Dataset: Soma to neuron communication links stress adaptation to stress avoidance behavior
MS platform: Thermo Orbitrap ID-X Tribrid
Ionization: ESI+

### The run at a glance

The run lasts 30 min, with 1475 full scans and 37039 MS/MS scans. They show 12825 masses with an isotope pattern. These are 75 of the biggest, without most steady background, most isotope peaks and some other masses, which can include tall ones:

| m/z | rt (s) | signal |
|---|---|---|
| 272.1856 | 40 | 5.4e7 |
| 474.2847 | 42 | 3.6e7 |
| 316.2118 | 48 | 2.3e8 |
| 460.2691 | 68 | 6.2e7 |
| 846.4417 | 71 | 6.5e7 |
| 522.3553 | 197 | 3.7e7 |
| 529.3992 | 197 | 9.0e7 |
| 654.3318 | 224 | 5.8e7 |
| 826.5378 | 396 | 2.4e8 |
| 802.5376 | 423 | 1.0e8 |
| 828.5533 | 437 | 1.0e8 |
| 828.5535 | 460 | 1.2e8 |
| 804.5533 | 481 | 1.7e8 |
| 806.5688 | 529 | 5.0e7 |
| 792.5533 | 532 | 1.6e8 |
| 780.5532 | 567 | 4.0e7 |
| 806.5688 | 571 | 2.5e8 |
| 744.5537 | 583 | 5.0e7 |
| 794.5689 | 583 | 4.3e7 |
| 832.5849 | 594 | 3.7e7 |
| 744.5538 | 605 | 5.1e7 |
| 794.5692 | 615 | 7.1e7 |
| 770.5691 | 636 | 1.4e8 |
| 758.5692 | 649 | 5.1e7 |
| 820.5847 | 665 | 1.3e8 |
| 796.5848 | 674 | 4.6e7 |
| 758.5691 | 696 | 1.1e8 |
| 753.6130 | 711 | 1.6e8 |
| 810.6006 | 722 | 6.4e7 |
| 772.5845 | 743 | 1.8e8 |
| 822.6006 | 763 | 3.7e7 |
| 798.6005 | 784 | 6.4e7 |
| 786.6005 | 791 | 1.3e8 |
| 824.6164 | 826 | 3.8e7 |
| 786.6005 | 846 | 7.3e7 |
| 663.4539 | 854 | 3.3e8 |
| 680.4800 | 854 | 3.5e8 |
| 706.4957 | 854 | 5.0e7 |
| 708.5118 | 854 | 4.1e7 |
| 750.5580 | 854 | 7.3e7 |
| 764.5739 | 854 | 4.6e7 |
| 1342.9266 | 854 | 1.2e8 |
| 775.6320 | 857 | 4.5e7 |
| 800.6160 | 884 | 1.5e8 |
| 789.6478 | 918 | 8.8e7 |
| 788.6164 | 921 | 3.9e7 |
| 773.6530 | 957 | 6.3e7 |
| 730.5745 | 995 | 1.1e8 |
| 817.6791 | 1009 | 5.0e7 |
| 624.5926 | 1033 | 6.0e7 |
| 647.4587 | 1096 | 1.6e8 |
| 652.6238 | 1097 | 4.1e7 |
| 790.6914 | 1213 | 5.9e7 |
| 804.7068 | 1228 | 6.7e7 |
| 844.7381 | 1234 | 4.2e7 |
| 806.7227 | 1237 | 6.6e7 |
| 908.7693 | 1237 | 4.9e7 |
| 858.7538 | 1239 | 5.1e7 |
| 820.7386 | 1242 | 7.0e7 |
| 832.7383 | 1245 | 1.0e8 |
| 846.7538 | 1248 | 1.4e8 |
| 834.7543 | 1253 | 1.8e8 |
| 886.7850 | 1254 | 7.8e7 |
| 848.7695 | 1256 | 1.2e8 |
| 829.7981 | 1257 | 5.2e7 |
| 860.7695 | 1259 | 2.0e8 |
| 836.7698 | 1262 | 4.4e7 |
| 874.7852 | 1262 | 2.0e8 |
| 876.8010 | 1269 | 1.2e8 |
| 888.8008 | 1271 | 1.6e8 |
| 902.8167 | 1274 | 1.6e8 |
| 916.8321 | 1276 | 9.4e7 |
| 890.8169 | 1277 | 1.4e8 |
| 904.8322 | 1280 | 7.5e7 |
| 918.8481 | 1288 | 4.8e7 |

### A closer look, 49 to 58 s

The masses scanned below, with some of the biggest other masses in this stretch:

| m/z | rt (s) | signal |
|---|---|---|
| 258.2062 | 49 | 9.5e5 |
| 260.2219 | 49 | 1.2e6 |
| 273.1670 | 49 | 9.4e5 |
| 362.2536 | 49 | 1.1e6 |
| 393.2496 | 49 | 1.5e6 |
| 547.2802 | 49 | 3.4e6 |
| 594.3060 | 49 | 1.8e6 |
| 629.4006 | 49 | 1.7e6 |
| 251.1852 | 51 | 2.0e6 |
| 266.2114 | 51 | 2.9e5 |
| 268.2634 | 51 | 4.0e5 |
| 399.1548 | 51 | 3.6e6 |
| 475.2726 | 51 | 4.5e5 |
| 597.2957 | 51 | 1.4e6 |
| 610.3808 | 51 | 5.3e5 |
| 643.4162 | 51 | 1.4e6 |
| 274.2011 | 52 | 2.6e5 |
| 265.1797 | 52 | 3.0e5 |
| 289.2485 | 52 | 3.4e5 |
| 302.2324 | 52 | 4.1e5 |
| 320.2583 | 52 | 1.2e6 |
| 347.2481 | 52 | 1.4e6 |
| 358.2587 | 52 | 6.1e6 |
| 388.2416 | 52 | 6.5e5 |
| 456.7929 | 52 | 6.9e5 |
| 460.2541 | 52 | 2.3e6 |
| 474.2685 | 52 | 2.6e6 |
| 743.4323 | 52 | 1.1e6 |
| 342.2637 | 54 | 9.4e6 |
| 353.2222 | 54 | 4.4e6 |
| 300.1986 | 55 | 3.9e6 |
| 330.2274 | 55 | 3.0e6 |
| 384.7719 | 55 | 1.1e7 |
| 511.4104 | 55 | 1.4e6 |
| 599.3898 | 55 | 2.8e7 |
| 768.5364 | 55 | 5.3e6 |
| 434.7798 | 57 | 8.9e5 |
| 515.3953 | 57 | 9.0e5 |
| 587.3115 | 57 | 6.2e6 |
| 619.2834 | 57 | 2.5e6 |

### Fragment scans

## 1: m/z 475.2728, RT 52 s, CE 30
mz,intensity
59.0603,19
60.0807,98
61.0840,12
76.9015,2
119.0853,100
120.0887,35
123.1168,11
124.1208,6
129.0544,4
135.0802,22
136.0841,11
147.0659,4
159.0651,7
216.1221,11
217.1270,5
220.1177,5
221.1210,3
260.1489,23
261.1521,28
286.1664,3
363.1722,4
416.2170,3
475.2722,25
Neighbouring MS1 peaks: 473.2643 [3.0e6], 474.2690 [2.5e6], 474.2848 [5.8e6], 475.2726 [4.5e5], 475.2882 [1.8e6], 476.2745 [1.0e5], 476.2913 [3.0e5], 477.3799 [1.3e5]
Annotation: By mass alone: 159.0651 C7H11O4+, 135.0802 C9H11O+, 123.1168 C9H15+, 119.0853 C9H11+, 60.0807 C3H10N+, 59.0603 C2H7N2+. Formula: undetermined. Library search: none. The spectrum may be mixed.

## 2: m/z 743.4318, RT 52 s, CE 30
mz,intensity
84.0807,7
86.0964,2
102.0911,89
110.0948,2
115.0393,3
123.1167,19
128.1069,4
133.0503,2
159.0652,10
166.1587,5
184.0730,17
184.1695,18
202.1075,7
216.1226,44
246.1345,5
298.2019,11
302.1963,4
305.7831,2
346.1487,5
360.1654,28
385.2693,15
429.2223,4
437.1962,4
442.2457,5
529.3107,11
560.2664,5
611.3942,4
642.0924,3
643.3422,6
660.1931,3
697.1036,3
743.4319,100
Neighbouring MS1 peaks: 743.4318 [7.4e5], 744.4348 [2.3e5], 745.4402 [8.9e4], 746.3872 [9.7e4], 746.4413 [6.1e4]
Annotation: By mass alone: 166.1587 C11H20N+, 159.0652 C7H11O4+, 123.1167 C9H15+, 102.0911 C5H12NO+, 84.0807 C5H10N+. Formula: undetermined. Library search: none.

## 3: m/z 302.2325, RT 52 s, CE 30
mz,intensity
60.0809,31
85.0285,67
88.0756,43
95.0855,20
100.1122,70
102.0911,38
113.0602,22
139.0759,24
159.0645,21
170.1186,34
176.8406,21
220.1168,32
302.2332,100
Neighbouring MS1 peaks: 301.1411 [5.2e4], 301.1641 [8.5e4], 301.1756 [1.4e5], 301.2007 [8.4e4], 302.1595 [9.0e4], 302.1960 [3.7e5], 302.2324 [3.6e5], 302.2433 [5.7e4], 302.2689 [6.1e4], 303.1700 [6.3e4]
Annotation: Best ion formula, uncertain: C16H32NO4+. Confidence 0.69. The spectrum may be mixed.
Peaks:
- 60.0809 C3H10N+
- 85.0285 C4H5O2+
- 88.0756 C4H10NO+
- 95.0855 C7H11+
- 100.1122 C6H14N+
- 102.0911 C5H12NO+
- 113.0602 C6H9O2+
- 139.0759 C8H11O2+
- 159.0645 C7H11O4+
- 302.2332 precursor

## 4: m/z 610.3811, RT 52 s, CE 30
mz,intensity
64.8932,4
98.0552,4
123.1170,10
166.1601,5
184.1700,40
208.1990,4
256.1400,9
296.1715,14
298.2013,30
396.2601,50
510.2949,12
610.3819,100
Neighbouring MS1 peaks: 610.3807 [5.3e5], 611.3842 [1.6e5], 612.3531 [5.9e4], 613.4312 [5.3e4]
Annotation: Best ion formula, uncertain: C26H58NO14+. The selected precursor is its M+2 isotope peak.

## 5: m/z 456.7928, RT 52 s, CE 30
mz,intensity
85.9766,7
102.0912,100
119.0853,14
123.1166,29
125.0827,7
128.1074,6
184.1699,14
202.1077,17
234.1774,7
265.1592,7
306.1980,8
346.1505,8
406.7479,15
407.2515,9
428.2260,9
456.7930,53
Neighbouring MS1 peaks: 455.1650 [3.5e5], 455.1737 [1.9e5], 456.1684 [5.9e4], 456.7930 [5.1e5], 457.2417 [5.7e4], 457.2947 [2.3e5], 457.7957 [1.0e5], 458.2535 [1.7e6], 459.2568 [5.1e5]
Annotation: By mass alone: 123.1166 C9H15+, 119.0853 C9H11+, 102.0912 C5H12NO+. Formula: undetermined. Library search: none.

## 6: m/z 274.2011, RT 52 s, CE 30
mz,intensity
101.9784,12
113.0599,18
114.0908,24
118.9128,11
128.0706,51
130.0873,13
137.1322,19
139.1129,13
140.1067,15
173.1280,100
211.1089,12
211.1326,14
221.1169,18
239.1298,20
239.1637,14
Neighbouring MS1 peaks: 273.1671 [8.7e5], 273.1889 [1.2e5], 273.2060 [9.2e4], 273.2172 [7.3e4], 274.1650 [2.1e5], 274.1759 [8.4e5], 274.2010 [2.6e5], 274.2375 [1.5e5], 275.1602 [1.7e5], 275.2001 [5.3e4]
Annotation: Best ion formula, uncertain: C14H28NO4+. This scan alone may not settle the call. The spectrum may be mixed.

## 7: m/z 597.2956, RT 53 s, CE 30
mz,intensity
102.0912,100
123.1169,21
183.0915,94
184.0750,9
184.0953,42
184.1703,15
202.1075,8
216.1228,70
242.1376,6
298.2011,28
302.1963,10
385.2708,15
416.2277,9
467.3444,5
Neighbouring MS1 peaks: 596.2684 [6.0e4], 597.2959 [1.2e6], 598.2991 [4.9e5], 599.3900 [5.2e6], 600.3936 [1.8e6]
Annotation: By mass alone: 123.1169 C9H15+, 102.0912 C5H12NO+. Formula: undetermined. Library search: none.

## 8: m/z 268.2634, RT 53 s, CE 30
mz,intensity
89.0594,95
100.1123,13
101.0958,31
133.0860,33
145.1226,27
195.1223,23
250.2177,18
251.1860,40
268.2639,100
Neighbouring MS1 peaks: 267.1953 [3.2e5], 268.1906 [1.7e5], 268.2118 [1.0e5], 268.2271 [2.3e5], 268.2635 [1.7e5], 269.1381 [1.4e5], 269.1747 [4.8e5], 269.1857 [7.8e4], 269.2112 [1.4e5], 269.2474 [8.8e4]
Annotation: By mass alone: 101.0958 C6H13O+, 100.1123 C6H14N+. Formula: undetermined. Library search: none. The spectrum may be mixed.

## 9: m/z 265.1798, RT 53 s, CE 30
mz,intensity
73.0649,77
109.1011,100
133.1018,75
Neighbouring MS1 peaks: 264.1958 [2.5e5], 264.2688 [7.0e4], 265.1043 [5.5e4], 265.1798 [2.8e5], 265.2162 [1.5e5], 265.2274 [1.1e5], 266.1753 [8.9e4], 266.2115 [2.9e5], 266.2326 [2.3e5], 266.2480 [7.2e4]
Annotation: Composition C16H25O3+; not identified further. Confidence 0.94.
Peaks:
- 73.0649 C4H9O+
- 109.1011 C8H13+
- 133.1018 C10H13+
Ranked candidates for C16H24O3 [M+H]+:
- COC1OC(=O)C=C1CCC1(C)C(C)=CCCC1C 9%
- Chondroterpene H, C=C1C(=O)CC2(OC)CC3(O)CC(C)(C)CC3C12C 3%
- other 88%

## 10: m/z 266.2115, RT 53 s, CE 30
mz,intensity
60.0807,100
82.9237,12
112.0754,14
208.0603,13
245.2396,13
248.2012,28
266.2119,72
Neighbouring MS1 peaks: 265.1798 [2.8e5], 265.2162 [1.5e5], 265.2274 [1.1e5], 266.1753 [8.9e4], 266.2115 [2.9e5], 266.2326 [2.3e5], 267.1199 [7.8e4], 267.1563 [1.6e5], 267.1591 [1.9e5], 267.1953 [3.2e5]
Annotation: Best ion formula, uncertain: C16H28NO2+. Confidence 0.86. The spectrum may be mixed.
Peaks:
- 60.0807 C3H10N+
- 112.0754 C6H10NO+
- 248.2012 C16H26NO+
- 266.2119 precursor

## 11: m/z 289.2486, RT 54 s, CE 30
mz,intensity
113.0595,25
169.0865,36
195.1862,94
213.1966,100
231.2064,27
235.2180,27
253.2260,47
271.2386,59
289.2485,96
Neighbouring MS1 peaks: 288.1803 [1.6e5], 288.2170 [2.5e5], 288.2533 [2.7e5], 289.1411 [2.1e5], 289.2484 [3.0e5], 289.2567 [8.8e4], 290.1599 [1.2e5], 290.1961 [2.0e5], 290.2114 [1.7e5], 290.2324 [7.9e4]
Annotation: Composition C15H33N2O3+; not identified further. This ion alone may not settle the call. Confidence 0.97.
Peaks:
- 113.0595 C6H9O2+
- 195.1862 C12H23N2+
- 213.1966 C12H25N2O+
- 231.2064 C12H27N2O2+
- 289.2485 precursor

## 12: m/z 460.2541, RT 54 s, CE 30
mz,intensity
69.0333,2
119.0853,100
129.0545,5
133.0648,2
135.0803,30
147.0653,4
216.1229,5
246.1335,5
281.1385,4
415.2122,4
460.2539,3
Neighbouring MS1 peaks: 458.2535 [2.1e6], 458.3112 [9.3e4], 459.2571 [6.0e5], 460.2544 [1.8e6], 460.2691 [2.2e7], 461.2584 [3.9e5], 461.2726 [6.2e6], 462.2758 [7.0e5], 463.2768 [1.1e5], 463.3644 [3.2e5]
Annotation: Candidate ion formulas, none certain: C22H38NO9+, score 0.92. If C22H38NO9+: assigned product ions: 246.1335 C11H20NO5+, 216.1229 C10H18NO4+, 135.0803 C9H11O+, 129.0545 C6H9O3+, 119.0853 C9H11+. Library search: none. The spectrum may be mixed.

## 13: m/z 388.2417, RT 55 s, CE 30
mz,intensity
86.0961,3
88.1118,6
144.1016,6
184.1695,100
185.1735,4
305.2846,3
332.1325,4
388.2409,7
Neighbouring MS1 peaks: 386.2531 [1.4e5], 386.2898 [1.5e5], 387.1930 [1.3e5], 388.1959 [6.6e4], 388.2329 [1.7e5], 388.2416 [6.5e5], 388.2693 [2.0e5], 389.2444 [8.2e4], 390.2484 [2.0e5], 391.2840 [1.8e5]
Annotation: By mass alone: 144.1016 C7H14NO2+, 88.1118 C5H14N+. Formula: undetermined. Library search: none.

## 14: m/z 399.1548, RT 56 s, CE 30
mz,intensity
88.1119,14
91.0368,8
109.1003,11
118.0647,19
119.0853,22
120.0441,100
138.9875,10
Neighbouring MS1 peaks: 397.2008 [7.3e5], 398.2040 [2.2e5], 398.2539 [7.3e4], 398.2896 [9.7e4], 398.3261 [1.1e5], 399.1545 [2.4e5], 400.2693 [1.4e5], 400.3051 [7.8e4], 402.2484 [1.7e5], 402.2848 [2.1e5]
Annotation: [M+H]+ of C21H22N2O6; best candidate, uncertain: Nc1ccccc1C(=O)OCC1OC(n2ccc3ccccc32)C(O)C(O)C1O. This scan alone may not settle the call. Confidence 0.60.
Peaks:
- 88.1119 C5H14N+
- 109.1003 C8H13+
- 118.0647 C8H8N+
- 119.0853 C9H11+
- 120.0441 C7H6NO+
Ranked candidates for C21H22N2O6 [M+H]+:
- Nc1ccccc1C(=O)OCC1OC(n2ccc3ccccc32)C(O)C(O)C1O 60%
- other 40%

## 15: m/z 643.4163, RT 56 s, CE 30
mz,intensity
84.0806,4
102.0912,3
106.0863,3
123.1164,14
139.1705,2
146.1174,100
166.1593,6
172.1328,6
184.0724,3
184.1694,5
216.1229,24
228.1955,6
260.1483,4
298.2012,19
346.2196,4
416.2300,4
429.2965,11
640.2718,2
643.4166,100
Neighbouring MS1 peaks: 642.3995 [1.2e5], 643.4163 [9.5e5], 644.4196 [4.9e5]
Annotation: Best ion formula, uncertain: C33H59N2O10+. Confidence 0.55.
Peaks:
- 84.0806 C5H10N+
- 123.1164 C9H15+
- 146.1174 C7H16NO2+
- 166.1593 C11H20N+
- 172.1328 C9H18NO2+
- 184.1694 C11H22NO+
- 216.1229 C10H18NO4+
- 228.1955 C13H26NO2+
- 260.1483 C12H22NO5+
- 298.2012 C16H28NO4+
- 429.2965 C22H41N2O6+
- 643.4166 precursor

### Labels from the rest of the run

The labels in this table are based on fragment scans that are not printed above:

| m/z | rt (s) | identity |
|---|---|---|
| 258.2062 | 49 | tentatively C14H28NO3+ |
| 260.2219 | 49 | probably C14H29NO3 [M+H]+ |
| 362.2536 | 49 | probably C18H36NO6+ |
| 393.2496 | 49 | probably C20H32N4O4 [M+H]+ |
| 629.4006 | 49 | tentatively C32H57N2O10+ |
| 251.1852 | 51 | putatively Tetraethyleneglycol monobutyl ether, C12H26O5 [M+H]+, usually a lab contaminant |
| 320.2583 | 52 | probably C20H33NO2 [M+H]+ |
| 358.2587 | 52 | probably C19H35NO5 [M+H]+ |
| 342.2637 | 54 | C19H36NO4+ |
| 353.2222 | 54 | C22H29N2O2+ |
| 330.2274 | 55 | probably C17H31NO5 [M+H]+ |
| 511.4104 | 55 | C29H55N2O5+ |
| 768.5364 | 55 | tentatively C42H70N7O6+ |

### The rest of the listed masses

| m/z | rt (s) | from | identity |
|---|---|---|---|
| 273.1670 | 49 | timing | probably [M+Na]+ of the molecule that gives 251.1852 (putatively Tetraethyleneglycol monobutyl ether), usually a lab contaminant |
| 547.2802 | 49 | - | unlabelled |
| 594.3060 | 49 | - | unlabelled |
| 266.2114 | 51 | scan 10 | tentatively C16H28NO2+ (the spectrum may be mixed) |
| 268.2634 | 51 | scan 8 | unlabelled |
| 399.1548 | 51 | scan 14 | tentatively Nc1ccccc1C(=O)OCC1OC(n2ccc3ccccc32)C(O)C(O)C1O, C21H22N2O6 [M+H]+ |
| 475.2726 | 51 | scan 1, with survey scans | probably an isotope peak of 474.2685 |
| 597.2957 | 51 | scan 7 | unlabelled |
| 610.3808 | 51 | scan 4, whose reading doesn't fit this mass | unlabelled |
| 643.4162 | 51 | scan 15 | tentatively C33H59N2O10+ |
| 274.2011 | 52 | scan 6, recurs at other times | tentatively C14H28NO4+ (the spectrum may be mixed) (perhaps background, or a peak's tail) |
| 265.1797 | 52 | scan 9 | C16H25O3+ |
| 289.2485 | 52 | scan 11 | probably C15H33N2O3+ |
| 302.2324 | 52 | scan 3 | tentatively C16H32NO4+ (the spectrum may be mixed) |
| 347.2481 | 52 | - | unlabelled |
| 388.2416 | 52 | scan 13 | unlabelled |
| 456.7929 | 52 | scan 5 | unlabelled |
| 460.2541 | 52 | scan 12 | unlabelled |
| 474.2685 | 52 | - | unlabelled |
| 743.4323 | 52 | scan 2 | unlabelled |
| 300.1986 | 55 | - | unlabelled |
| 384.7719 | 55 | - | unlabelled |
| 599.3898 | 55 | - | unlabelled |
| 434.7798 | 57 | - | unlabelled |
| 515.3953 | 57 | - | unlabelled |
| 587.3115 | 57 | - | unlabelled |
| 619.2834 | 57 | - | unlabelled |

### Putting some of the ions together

- At 51 s, 2 masses probably come from one molecule, putatively Tetraethyleneglycol monobutyl ether (C12H26O5), usually a lab contaminant: 251.1852 [M+H]+ and 273.1670 [M+Na]+.